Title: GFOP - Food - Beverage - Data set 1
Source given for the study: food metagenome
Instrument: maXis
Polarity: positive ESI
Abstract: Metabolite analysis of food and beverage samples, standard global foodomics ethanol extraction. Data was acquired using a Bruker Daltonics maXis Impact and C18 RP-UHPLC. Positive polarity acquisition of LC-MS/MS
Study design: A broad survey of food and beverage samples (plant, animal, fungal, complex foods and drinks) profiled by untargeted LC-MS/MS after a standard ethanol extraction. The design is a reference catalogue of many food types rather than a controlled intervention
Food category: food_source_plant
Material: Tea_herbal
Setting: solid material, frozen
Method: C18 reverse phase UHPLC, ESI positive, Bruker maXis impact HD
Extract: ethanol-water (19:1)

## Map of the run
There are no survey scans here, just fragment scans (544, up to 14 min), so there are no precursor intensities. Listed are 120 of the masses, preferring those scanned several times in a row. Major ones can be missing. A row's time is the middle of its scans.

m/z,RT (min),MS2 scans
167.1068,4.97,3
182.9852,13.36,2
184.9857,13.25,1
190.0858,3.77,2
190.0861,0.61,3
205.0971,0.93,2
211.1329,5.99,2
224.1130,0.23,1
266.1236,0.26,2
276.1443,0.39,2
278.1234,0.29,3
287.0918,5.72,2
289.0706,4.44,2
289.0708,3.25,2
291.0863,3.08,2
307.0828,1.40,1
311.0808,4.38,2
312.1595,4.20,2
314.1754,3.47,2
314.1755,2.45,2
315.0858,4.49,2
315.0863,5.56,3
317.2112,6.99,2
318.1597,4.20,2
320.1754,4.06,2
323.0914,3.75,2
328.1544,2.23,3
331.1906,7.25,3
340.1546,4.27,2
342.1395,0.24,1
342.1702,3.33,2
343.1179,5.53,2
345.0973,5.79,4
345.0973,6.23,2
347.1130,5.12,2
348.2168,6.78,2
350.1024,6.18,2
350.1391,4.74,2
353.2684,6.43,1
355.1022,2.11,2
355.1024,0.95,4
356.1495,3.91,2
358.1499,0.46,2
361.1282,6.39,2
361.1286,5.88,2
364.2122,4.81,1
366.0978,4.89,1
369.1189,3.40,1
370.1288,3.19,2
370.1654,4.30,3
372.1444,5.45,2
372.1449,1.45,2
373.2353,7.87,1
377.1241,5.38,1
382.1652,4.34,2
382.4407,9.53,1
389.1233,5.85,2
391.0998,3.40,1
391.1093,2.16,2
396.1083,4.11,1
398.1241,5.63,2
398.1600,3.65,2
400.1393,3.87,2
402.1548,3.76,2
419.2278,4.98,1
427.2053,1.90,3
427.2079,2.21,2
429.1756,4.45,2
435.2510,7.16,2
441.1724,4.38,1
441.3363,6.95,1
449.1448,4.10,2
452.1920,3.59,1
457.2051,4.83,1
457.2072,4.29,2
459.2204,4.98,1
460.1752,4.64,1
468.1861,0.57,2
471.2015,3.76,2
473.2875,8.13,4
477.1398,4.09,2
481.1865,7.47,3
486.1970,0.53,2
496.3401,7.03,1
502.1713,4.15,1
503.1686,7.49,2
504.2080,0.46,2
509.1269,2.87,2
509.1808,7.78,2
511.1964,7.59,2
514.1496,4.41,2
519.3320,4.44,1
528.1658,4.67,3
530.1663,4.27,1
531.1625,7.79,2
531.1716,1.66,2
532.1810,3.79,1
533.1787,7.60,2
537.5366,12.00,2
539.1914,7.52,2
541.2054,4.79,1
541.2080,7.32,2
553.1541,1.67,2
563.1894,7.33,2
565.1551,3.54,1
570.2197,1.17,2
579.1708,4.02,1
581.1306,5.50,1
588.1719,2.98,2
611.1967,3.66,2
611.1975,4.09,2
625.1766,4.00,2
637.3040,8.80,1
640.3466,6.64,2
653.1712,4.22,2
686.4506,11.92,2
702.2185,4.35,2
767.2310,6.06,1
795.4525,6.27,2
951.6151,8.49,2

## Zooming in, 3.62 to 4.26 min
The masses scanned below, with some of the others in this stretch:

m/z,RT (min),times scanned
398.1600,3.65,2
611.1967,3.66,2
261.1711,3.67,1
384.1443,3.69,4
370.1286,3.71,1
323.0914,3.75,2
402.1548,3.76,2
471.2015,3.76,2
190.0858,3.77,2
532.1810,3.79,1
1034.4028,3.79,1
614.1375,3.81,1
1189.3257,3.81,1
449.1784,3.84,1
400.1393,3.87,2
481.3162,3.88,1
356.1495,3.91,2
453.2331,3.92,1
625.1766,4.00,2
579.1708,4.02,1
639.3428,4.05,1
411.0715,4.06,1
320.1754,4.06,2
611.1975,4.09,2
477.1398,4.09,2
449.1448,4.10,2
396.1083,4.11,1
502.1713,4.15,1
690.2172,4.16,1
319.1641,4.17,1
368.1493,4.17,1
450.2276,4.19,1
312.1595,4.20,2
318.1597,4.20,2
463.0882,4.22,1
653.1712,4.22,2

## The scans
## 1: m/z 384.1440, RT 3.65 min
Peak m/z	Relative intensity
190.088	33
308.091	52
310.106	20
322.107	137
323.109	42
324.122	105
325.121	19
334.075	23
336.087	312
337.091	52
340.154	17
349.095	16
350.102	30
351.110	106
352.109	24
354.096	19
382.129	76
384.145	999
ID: Ion formula probably C21H22NO6+.
Peak formulas, by exact mass:
  384.145: precursor
  351.110: C20H17NO5+•
  340.154: C20H22NO4+ loss of CO2
  336.087: C19H14NO5+
  308.091: C18H14NO4+ loss of C3H8O2
  190.088: C11H12NO2+

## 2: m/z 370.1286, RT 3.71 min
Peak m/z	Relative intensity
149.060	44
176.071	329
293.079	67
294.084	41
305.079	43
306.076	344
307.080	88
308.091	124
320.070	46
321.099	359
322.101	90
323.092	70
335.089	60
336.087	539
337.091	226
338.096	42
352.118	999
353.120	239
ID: The ion is C20H20NO6+.
Peak formulas, by exact mass:
  352.118: C20H18NO5+ loss of H2O
  336.087: C19H14NO5+
  323.092: C19H15O5+ loss of CH5NO
  306.076: C18H12NO4+
  176.071: C10H10NO2+
  149.060: C9H9O2+

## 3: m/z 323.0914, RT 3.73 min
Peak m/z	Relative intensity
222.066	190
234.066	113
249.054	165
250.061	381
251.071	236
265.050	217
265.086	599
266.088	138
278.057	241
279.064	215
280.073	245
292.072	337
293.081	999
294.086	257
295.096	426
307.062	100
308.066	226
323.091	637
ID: C19H15O5+; most likely C19H14O5 as [M+H]+. No structure assigned.
Peak formulas, by exact mass:
  323.091: precursor
  307.062: C18H11O5+ loss of CH4
  293.081: C18H13O4+ loss of CH2O
  280.073: C17H12O4+•
  278.057: C17H10O4+•
  265.086: C17H13O3+ loss of C2H2O2
  265.050: C16H9O4+ loss of C3H6O
  251.071: C16H11O3+ loss of C3H4O2
  249.054: C16H9O3+ loss of C3H6O2
Ranked candidates for C19H14O5 [M+H]+:
  6-(6-methoxy-1,3-benzodioxol-5-yl)benzo[f][1,3]benzodioxole, COc1cc2c(cc1-c1ccc3cc4c(cc3c1)OCO4)OCO2, p=43%
  C=Cc1cc2c(cc1C#Cc1cc3c(cc1OC)OCO3)OCO2, p=14%
  none of these, p=43%

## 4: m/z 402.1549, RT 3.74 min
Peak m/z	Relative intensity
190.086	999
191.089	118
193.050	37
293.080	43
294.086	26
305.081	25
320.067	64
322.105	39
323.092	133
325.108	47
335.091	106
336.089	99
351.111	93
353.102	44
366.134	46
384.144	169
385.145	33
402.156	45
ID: C21H24NO7+; most likely C21H23NO7 as [M+H]+. No structure assigned.
Peak formulas, by exact mass:
  402.156: precursor
  384.144: C21H22NO6+ loss of H2O
  366.134: C21H20NO5+ loss of 2 H2O
  353.102: C20H17O6+
  335.091: C20H15O5+
  325.108: C19H17O5+ loss of C2H7NO2
  323.092: C19H15O5+
  190.086: C11H12NO2+
Ranked candidates for C21H23NO7 [M+H]+:
  COc1ccc(C(O)C2c3cc4c(cc3CCN2C)OCO4)c(C(=O)O)c1OC (in silico), p=17%
  none of these, p=83%

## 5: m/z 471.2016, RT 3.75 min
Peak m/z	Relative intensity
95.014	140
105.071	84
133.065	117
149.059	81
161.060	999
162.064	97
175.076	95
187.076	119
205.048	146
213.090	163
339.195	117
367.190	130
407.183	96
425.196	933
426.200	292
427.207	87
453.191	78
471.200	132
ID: Tentatively Limonin, CC1(C)OC2CC(=O)OCC23C1CC(=O)C1(C)C3CCC2(C)C(c3ccoc3)OC(=O)C3OC321 (C26H30O8, [M+H]+).
Peak formulas, by exact mass:
  471.200: precursor
  453.191: C26H29O7+ loss of H2O
  425.196: C25H29O6+ loss of CH2O2
  367.190: C23H27O4+
  339.195: C22H27O3+
  213.090: C14H13O2+
  187.076: C12H11O2+
  175.076: C11H11O2+
  161.060: C10H9O2+
  149.059: C9H9O2+
  133.065: C9H9O+
  105.071: C8H9+
Ranked candidates for C26H30O8 [M+H]+:
  Limonin, CC1(C)OC2CC(=O)OCC23C1CC(=O)C1(C)C3CCC2(C)C(c3ccoc3)OC(=O)C3OC321, p=50%
  none of these, p=50%

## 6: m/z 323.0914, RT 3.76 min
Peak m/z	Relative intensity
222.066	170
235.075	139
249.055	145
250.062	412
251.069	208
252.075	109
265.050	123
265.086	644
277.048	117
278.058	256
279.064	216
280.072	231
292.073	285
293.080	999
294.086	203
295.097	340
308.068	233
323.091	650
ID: C19H15O5+; most likely C19H14O5 as [M+H]+. No structure assigned.
Peak formulas, by exact mass:
  323.091: precursor
  308.068: C18H12O5+•
  295.097: C18H15O4+ loss of CO
  293.080: C18H13O4+ loss of CH2O
  292.073: C18H12O4+•
  278.058: C17H10O4+•
  265.086: C17H13O3+ loss of C2H2O2
  265.050: C16H9O4+ loss of C3H6O
  249.055: C16H9O3+ loss of C3H6O2
Ranked candidates for C19H14O5 [M+H]+:
  6-(6-methoxy-1,3-benzodioxol-5-yl)benzo[f][1,3]benzodioxole, COc1cc2c(cc1-c1ccc3cc4c(cc3c1)OCO4)OCO2, p=43%
  C=Cc1cc2c(cc1C#Cc1cc3c(cc1OC)OCO3)OCO2, p=14%
  none of these, p=43%

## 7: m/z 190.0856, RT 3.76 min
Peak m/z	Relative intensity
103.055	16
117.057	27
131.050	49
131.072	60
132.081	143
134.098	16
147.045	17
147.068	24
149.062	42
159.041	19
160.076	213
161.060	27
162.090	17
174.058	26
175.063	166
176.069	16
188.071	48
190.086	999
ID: The ion is C11H12NO2+.
Peak formulas, by exact mass:
  190.086: precursor
  175.063: C10H9NO2+•
  161.060: C10H9O2+ loss of CH3N
  160.076: C10H10NO+ loss of CH2O
  147.068: C9H9NO+•
  147.045: C9H7O2+ loss of C2H5N
  132.081: C9H10N+ loss of C2H2O2
  131.050: C9H7O+ loss of C2H5NO
  117.057: C8H7N+•
  103.055: C8H7+ loss of C3H5NO2

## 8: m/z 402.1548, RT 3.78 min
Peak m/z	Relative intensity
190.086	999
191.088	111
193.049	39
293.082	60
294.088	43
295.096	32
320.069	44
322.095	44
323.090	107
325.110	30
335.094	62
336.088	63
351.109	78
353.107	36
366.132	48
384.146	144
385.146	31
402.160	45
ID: C21H24NO7+; most likely C21H23NO7 as [M+H]+. No structure assigned.
Peak formulas, by exact mass:
  402.160: precursor
  384.146: C21H22NO6+ loss of H2O
  336.088: C19H14NO5+
  293.082: C18H13O4+
  190.086: C11H12NO2+
Ranked candidates for C21H23NO7 [M+H]+:
  COc1ccc(C(O)C2c3cc4c(cc3CCN2C)OCO4)c(C(=O)O)c1OC (in silico), p=17%
  none of these, p=83%

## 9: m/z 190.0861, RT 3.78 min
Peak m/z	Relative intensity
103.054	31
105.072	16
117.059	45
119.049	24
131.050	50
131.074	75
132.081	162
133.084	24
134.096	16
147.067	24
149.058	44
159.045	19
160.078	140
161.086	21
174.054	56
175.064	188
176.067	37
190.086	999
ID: Ion formula probably C11H12NO2+. Possibly formed in the source.
Peak formulas, by exact mass:
  190.086: precursor
  175.064: C10H9NO2+•
  174.054: C10H8NO2+ loss of CH4
  159.045: C10H7O2+ loss of CH5N
  134.096: C9H12N+ loss of C2O2
  132.081: C9H10N+ loss of C2H2O2
  131.050: C9H7O+ loss of C2H5NO
  119.049: C8H7O+ loss of C3H5NO
  103.054: C8H7+ loss of C3H5NO2

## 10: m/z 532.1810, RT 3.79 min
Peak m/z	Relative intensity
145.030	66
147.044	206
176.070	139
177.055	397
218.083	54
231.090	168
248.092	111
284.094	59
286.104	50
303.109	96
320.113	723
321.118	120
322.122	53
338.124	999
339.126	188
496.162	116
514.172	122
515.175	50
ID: C26H30NO11+; most likely C26H29NO11 as [M+H]+. No structure assigned.
Peak formulas, by exact mass:
  514.172: C26H28NO10+ loss of H2O
  496.162: C26H26NO9+ loss of 2 H2O
  338.124: C16H20NO7+
  320.113: C16H18NO6+
  248.092: C13H14NO4+
  177.055: C10H9O3+
  176.070: C10H10NO2+
  147.044: C9H7O2+

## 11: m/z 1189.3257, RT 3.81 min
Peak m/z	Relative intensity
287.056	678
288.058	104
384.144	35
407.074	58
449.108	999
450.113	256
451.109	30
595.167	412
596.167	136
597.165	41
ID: Ion formula probably C54H61O30+. Likely class: Flavonoids.
Peak formulas, by exact mass:
  449.108: C21H21O11+
  287.056: C15H11O6+
Ranked candidates for C27H30O15 [2M+H]+:
  Luteolin 7-rutinoside, CC1OC(OCC2OC(Oc3cc(O)c4c(=O)cc(-c5ccc(O)c(O)c5)oc4c3)C(O)C(O)C2O)C(O)C(O)C1O, p=9%
  kaempferol-3-O-rutinoside, CC1OC(OCC2OC(Oc3c(-c4ccc(O)cc4)oc4cc(O)cc(O)c4c3=O)C(O)C(O)C2O)C(O)C(O)C1O, p=4%
  none of these, p=87%

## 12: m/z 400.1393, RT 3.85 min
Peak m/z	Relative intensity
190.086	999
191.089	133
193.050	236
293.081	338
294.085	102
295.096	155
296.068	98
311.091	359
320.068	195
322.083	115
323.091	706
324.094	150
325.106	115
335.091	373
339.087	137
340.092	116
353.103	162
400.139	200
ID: C21H22NO7+; most likely C21H21NO7 as [M+H]+. No structure assigned.
Peak formulas, by exact mass:
  400.139: precursor
  353.103: C20H17O6+ loss of CH5NO
  339.087: C19H15O6+ loss of C2H7NO
  335.091: C20H15O5+
  322.083: C19H14O5+•
  320.068: C19H12O5+•
  311.091: C18H15O5+ loss of C3H7NO2
  295.096: C18H15O4+
  293.081: C18H13O4+
  193.050: C10H9O4+
  190.086: C11H12NO2+
Ranked candidates for C21H21NO7 [M+H]+:
  COc1ccc2c(c1OC)C(=O)OC2C1c2cc3c(cc2CC[N+]1(C)[O-])OCO3 (in silico), p=17%
  none of these, p=83%

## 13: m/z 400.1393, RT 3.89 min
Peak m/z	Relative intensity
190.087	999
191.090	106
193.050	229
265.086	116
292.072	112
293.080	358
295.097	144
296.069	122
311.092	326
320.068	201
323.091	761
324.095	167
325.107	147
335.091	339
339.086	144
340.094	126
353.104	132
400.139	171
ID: C21H22NO7+; most likely C21H21NO7 as [M+H]+. No structure assigned.
Peak formulas, by exact mass:
  400.139: precursor
  353.104: C20H17O6+ loss of CH5NO
  340.094: C19H16O6+•
  339.086: C19H15O6+ loss of C2H7NO
  335.091: C20H15O5+
  325.107: C19H17O5+ loss of C2H5NO2
  320.068: C19H12O5+•
  311.092: C18H15O5+ loss of C3H7NO2
  296.069: C17H12O5+•
  295.097: C18H15O4+
  265.086: C17H13O3+
  193.050: C10H9O4+
  190.087: C11H12NO2+
Ranked candidates for C21H21NO7 [M+H]+:
  COc1ccc2c(c1OC)C(=O)OC2C1c2cc3c(cc2CC[N+]1(C)[O-])OCO3 (in silico), p=17%
  none of these, p=83%

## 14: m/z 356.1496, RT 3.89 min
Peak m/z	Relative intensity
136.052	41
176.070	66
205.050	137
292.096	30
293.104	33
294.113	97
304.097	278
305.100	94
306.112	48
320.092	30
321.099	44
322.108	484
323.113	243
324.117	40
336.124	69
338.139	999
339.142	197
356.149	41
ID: Tentatively COc1ccc(C(O)c2nccc3cc(OC)c(OC)cc23)cc1OC (C20H21NO5, [M+H]+). Likely class: Isoquinolines and derivatives.
Peak formulas, by exact mass:
  356.149: precursor
  338.139: C20H20NO4+ loss of H2O
  322.108: C19H16NO4+
  306.112: C19H16NO3+
  304.097: C19H14NO3+
  294.113: C18H16NO3+ loss of C2H6O2
  205.050: C11H9O4+
  176.070: C10H10NO2+
Ranked candidates for C20H21NO5 [M+H]+:
  COc1ccc(C(O)c2nccc3cc(OC)c(OC)cc23)cc1OC, p=54%
  none of these, p=46%

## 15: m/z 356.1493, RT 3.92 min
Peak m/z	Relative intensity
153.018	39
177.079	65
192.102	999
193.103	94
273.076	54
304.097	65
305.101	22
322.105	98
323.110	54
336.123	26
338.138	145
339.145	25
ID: C20H22NO5+; most likely C20H21NO5 as [M+H]+. No structure assigned.
Peak formulas, by exact mass:
  338.138: C20H20NO4+ loss of H2O
  304.097: C19H14NO3+
  273.076: C15H13O5+ loss of C5H9N
  192.102: C11H14NO2+

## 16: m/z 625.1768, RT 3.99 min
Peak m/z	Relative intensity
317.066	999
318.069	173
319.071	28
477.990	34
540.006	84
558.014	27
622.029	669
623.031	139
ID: The ion is C28H33O16+. Likely class: Flavonoids. This scan alone may not settle the call.
Peak formulas, by exact mass:
  317.066: C16H13O7+

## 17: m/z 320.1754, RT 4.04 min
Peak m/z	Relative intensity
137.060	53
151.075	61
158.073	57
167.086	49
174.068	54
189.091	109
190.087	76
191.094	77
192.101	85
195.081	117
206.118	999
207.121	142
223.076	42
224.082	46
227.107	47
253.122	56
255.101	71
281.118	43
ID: Reads as calcium adduct ion (CaC13H30NO5+).

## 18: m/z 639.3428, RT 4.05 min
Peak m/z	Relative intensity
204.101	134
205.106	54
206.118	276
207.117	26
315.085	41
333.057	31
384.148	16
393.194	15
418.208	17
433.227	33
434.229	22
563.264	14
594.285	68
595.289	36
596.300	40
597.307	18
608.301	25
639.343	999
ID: Tentatively Dimethylgrisabine, COc1cc2c(cc1OC)C(Cc1ccc(Oc3cc(CC4c5cc(OC)c(OC)cc5CCN4C)ccc3OC)cc1)N(C)CC2 or a related isomer (C39H46N2O6, [M+H]+). Likely class: Isoquinolines and derivatives.
Peak formulas, by exact mass:
  639.343: precursor
  608.301: C38H42NO6+ loss of CH5N
  596.300: C37H42NO6+ loss of C2H5N
  594.285: C37H40NO6+ loss of C2H7N
  433.227: C27H31NO4+•
  207.117: C16H15+
  206.118: C12H16NO2+
Ranked candidates:
  Dimethylgrisabine, COc1cc2c(cc1OC)C(Cc1ccc(Oc3cc(CC4c5cc(OC)c(OC)cc5CCN4C)ccc3OC)cc1)N(C)CC2 as [M+H]+, p=21%
  CCOc1cc2c(cc1OC)C(Cc1ccc(Oc3cc(CC4c5cc(OC)c(OC)cc5CCN4C)ccc3O)cc1)N(C)CC2 as [M+H]+, p=14%
  COc1cc2c(cc1OC)C(Cc1ccc(Oc3ccc(CC4c5cc(OC)c(OC)cc5CCN4C)cc3OC)cc1)N(C)CC2 as [M+H]+, p=12%
  COc1cc2c(cc1OC)C(Cc1ccc(Oc3cc(CC4c5cc(OC)c(OC)cc5CC[N+]4(C)C)ccc3O)cc1)N(C)CC2 as [M]+, p=7%
  COc1cc2c(cc1OC)C(Cc1cccc(Oc3ccc(CC4c5cc(OC)c(OC)cc5CCN4C)cc3OC)c1)N(C)CC2 as [M+H]+, p=7%
  none of these, p=39%

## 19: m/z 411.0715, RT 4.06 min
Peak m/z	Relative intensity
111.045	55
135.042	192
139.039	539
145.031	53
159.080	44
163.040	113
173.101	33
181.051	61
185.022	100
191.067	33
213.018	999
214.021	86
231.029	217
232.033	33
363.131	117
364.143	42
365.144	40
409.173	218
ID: Ion formula probably C21H15O9+. This ion alone may not settle the call.
Peak formulas, by exact mass:
  231.029: C12H7O5+
  163.040: C9H7O3+
  139.039: C7H7O3+
  111.045: C6H7O2+

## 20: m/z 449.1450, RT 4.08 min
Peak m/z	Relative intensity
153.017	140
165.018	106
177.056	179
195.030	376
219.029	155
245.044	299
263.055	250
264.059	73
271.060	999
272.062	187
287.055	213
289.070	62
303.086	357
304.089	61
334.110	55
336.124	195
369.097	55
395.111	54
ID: C22H25O10+; most likely C22H24O10 as [M+H]+. No structure assigned. Likely class: Flavonoids. This scan alone may not settle the call.
Peak formulas, by exact mass:
  369.097: C20H17O7+
  303.086: C16H15O6+
  287.055: C15H11O6+
  271.060: C15H11O5+
  263.055: C13H11O6+
  245.044: C13H9O5+
  219.029: C11H7O5+
  195.030: C9H7O5+
  165.018: C8H5O4+
Ranked candidates for C22H24O10 [M+H]+:
  Sakuranin, COc1cc2c(c(OC3OC(CO)C(O)C(O)C3O)c1)C(=O)CC(c1ccc(O)cc1)O2, p=29%
  COc1cc(O)c2c(c1)OC(c1ccc(OC3OC(CO)C(O)C(O)C3O)cc1)CC2=O, p=10%
  none of these, p=61%

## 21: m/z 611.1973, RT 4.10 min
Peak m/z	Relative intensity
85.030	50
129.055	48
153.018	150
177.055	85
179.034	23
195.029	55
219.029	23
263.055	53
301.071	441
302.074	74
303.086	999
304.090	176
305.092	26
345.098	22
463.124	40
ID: [M+H]+ of Hesperidin (C28H34O15); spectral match. COc1ccc(C2CC(=O)c3c(O)cc(OC4OC(COC5OC(C)C(O)C(O)C5O)C(O)C(O)C4O)cc3O2)cc1O Could also be Neohesperidin (COc1ccc(C2CC(=O)c3c(O)cc(OC4OC(CO)C(O)C(O)C4OC4OC(C)C(O)C(O)C4O)cc3O2)cc1O). Class: Phenylpropanoids and polyketides > Flavonoids.
Peak formulas, by exact mass:
  345.098: C18H17O7+
  303.086: C16H15O6+
  301.071: C16H13O6+
  263.055: C13H11O6+
  219.029: C11H7O5+
  195.029: C9H7O5+
  179.034: C9H7O4+
  177.055: C10H9O3+
  153.018: C7H5O4+
  129.055: C6H9O3+
  85.030: C4H5O2+

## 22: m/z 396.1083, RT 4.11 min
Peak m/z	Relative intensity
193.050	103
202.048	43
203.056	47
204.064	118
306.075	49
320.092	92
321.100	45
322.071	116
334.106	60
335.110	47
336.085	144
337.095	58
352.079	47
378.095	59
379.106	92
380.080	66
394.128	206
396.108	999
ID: Ion formula probably C21H18NO7+.

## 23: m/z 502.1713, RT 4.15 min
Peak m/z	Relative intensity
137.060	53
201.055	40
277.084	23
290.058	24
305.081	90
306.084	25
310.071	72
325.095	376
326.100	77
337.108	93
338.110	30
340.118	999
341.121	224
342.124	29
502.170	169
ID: C25H28NO10+; most likely C25H27NO10 as [M+H]+. No structure assigned.
Peak formulas, by exact mass:
  502.170: precursor
  340.118: C19H18NO5+
  337.108: C20H17O5+
  325.095: C18H15NO5+•
  310.071: C17H12NO5+
  305.081: C19H13O4+
  137.060: C8H9O2+

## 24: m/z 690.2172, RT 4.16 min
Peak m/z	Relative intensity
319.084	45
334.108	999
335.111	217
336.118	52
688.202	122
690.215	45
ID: Tentative formulas, best first: C34H37NNaO13+ 0.17.

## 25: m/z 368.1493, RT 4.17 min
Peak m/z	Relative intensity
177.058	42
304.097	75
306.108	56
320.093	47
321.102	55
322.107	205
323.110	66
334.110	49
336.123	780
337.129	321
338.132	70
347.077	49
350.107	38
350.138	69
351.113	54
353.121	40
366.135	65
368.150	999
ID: C21H22NO5+; most likely C21H21NO5 as [M+H]+. No structure assigned.
Peak formulas, by exact mass:
  368.150: precursor
  336.123: C20H18NO4+ loss of CH4O
  322.107: C19H16NO4+ loss of C2H6O
  320.093: C19H14NO4+
  304.097: C19H14NO3+

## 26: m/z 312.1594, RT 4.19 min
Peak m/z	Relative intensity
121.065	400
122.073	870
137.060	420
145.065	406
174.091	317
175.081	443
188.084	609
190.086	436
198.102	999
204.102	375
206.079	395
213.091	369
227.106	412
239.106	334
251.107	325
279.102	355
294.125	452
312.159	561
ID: C19H22NO3+; most likely C19H21NO3 as [M+H]+. No structure assigned.
Peak formulas, by exact mass:
  312.159: precursor
  294.125: C19H18O3+•
  251.107: C17H15O2+ loss of C2H7NO
  213.091: C14H13O2+ loss of C5H9NO
  204.102: C12H14NO2+
  190.086: C11H12NO2+
  188.084: C12H12O2+•
  174.091: C11H12NO+
  145.065: C10H9O+
  137.060: C8H9O2+
  122.073: C8H10O+•
  121.065: C8H9O+
Ranked candidates:
  Pronuciferine, COc1cc2c3c(c1OC)C1(C=CC(=O)C=C1)CC3N(C)CC2 as [M+H]+, p=14%
  COc1ccc2cc1Oc1ccc(cc1)CCC(=O)N(C)CC2 as [M+H]+, p=5%
  Reticuline, COc1ccc(CC2c3cc(O)c(OC)cc3CCN2C)cc1O as [M+H-H2O]+, p=4%
  none of these, p=77%

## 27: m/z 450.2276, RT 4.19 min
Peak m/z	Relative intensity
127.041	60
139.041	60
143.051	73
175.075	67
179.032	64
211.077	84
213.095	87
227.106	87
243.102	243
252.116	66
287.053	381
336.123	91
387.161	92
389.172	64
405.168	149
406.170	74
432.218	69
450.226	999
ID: Mass differences fit H2O to 432.218.

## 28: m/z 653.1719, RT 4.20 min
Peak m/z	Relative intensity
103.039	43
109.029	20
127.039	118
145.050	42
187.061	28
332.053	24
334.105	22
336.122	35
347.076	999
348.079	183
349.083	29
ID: The ion is C29H33O17+.
Peak formulas, by exact mass:
  347.076: C17H15O8+
  145.050: C6H9O4+
  127.039: C6H7O3+
  103.039: C4H7O3+

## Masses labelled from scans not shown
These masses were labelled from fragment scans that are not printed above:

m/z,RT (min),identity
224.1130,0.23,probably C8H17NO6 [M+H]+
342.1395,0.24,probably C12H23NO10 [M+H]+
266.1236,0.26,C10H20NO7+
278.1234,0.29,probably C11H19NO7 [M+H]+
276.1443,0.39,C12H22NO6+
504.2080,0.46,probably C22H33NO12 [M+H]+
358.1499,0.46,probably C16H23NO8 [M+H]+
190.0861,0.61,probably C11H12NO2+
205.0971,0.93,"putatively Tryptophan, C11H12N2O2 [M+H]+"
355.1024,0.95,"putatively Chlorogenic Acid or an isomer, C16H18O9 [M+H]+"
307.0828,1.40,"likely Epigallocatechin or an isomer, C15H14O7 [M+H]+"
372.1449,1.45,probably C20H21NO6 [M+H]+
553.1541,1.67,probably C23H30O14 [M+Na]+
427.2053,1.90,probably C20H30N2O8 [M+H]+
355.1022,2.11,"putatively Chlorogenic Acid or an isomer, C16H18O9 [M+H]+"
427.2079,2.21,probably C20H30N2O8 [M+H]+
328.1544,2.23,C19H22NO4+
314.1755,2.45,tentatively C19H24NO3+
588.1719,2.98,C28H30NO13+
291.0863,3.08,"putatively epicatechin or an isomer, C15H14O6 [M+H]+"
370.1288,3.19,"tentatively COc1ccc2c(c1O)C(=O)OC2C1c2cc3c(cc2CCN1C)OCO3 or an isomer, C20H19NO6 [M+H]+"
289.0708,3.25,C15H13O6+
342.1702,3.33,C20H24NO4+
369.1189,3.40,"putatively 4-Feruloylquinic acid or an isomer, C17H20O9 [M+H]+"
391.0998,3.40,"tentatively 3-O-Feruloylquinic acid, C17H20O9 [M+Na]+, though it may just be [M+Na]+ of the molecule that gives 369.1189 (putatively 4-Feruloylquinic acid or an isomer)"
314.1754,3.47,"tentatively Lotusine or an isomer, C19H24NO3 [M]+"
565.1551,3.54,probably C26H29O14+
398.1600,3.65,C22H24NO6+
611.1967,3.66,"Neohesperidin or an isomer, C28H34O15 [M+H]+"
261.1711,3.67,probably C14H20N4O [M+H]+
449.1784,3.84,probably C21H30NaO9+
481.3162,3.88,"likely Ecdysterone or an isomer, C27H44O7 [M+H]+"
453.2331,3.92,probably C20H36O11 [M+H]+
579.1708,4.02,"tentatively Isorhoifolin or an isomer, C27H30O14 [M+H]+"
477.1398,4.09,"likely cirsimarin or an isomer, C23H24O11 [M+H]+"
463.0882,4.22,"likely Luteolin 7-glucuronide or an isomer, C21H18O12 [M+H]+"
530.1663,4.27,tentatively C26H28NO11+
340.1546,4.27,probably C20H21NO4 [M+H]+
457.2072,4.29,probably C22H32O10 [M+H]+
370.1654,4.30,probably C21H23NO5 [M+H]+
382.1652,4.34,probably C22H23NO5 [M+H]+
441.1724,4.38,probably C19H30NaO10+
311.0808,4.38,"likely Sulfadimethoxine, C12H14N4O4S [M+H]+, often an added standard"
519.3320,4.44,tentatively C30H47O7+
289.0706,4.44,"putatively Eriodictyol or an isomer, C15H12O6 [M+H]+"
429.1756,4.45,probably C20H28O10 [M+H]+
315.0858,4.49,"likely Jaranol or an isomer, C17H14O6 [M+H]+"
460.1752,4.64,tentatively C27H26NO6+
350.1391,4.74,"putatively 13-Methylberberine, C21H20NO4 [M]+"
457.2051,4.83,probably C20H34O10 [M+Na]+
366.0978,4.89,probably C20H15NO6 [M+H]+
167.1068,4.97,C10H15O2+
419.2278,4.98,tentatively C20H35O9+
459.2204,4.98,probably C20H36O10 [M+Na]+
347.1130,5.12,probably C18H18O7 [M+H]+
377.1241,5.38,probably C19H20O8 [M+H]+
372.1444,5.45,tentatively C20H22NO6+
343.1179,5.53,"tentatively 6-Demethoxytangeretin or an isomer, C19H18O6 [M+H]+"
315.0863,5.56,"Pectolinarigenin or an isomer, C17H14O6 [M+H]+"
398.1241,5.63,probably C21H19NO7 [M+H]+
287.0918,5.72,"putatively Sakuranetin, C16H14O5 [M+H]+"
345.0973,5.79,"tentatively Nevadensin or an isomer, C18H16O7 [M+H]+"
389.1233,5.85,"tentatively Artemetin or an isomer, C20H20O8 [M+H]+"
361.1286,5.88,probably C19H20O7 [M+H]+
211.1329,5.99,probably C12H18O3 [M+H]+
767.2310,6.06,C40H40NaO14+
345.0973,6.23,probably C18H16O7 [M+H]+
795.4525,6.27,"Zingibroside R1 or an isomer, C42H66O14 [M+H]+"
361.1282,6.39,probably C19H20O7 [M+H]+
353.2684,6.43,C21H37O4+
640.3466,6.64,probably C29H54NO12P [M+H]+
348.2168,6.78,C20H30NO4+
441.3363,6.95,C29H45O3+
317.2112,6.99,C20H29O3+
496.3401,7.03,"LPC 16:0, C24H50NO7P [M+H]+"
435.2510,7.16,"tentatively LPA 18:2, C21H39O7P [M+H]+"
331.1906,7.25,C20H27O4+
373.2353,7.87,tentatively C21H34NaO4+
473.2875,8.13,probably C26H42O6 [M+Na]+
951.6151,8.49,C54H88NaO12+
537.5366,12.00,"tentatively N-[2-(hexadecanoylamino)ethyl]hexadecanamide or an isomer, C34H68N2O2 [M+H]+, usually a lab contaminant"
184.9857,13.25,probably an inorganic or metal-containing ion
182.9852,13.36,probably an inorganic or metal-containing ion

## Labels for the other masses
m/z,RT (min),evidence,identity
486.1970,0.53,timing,probably [M+H-H2O]+ of the molecule that gives 504.2080 (C22H33NO12)
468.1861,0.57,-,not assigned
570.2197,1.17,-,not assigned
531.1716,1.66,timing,probably [M+H]+ of the molecule that gives 553.1541 (C23H30O14)
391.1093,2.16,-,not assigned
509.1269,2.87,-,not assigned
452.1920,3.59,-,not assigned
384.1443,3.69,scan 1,tentatively C21H22NO6+
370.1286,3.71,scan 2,C20H20NO6+
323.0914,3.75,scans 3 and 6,probably C19H14O5 [M+H]+
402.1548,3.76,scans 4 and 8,probably C21H23NO7 [M+H]+
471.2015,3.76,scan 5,"tentatively Limonin, C26H30O8 [M+H]+"
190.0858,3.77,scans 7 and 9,C11H12NO2+
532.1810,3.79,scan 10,probably C26H29NO11 [M+H]+
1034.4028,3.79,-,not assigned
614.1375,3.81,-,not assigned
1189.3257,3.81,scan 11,tentatively C54H61O30+
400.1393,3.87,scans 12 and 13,probably C21H21NO7 [M+H]+
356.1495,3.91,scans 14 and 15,"tentatively COc1ccc(C(O)c2nccc3cc(OC)c(OC)cc23)cc1OC, C20H21NO5 [M+H]+"
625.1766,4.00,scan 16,probably C28H33O16+
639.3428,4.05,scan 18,"tentatively Dimethylgrisabine or an isomer, C39H46N2O6 [M+H]+"
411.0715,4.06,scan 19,tentatively C21H15O9+
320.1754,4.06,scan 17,probably a calcium adduct ion
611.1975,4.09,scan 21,"putatively Hesperidin or an isomer, C28H34O15 [M+H]+"
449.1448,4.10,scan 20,probably C22H24O10 [M+H]+
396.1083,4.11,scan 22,tentatively C21H18NO7+
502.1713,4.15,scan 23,probably C25H27NO10 [M+H]+
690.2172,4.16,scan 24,not assigned
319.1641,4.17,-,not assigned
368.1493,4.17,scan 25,probably C21H21NO5 [M+H]+
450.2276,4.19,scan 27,not assigned
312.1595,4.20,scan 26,probably C19H21NO3 [M+H]+
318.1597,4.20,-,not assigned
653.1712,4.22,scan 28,C29H33O17+
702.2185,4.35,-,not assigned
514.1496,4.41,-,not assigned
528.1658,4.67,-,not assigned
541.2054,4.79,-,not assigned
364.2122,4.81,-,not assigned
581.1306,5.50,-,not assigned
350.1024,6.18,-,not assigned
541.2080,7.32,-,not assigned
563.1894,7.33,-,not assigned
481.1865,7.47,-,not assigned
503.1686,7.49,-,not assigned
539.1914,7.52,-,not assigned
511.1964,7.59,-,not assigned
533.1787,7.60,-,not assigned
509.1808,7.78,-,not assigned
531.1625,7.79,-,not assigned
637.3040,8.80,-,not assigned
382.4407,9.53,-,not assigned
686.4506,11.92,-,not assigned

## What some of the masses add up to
- At 0.46 min, 2 masses probably come from one molecule, C22H33NO12: 504.2080 [M+H]+ and 486.1970 [M+H-H2O]+.
- At 1.67 min, 2 masses probably come from one molecule, C23H30O14: 553.1541 [M+Na]+ and 531.1716 [M+H]+.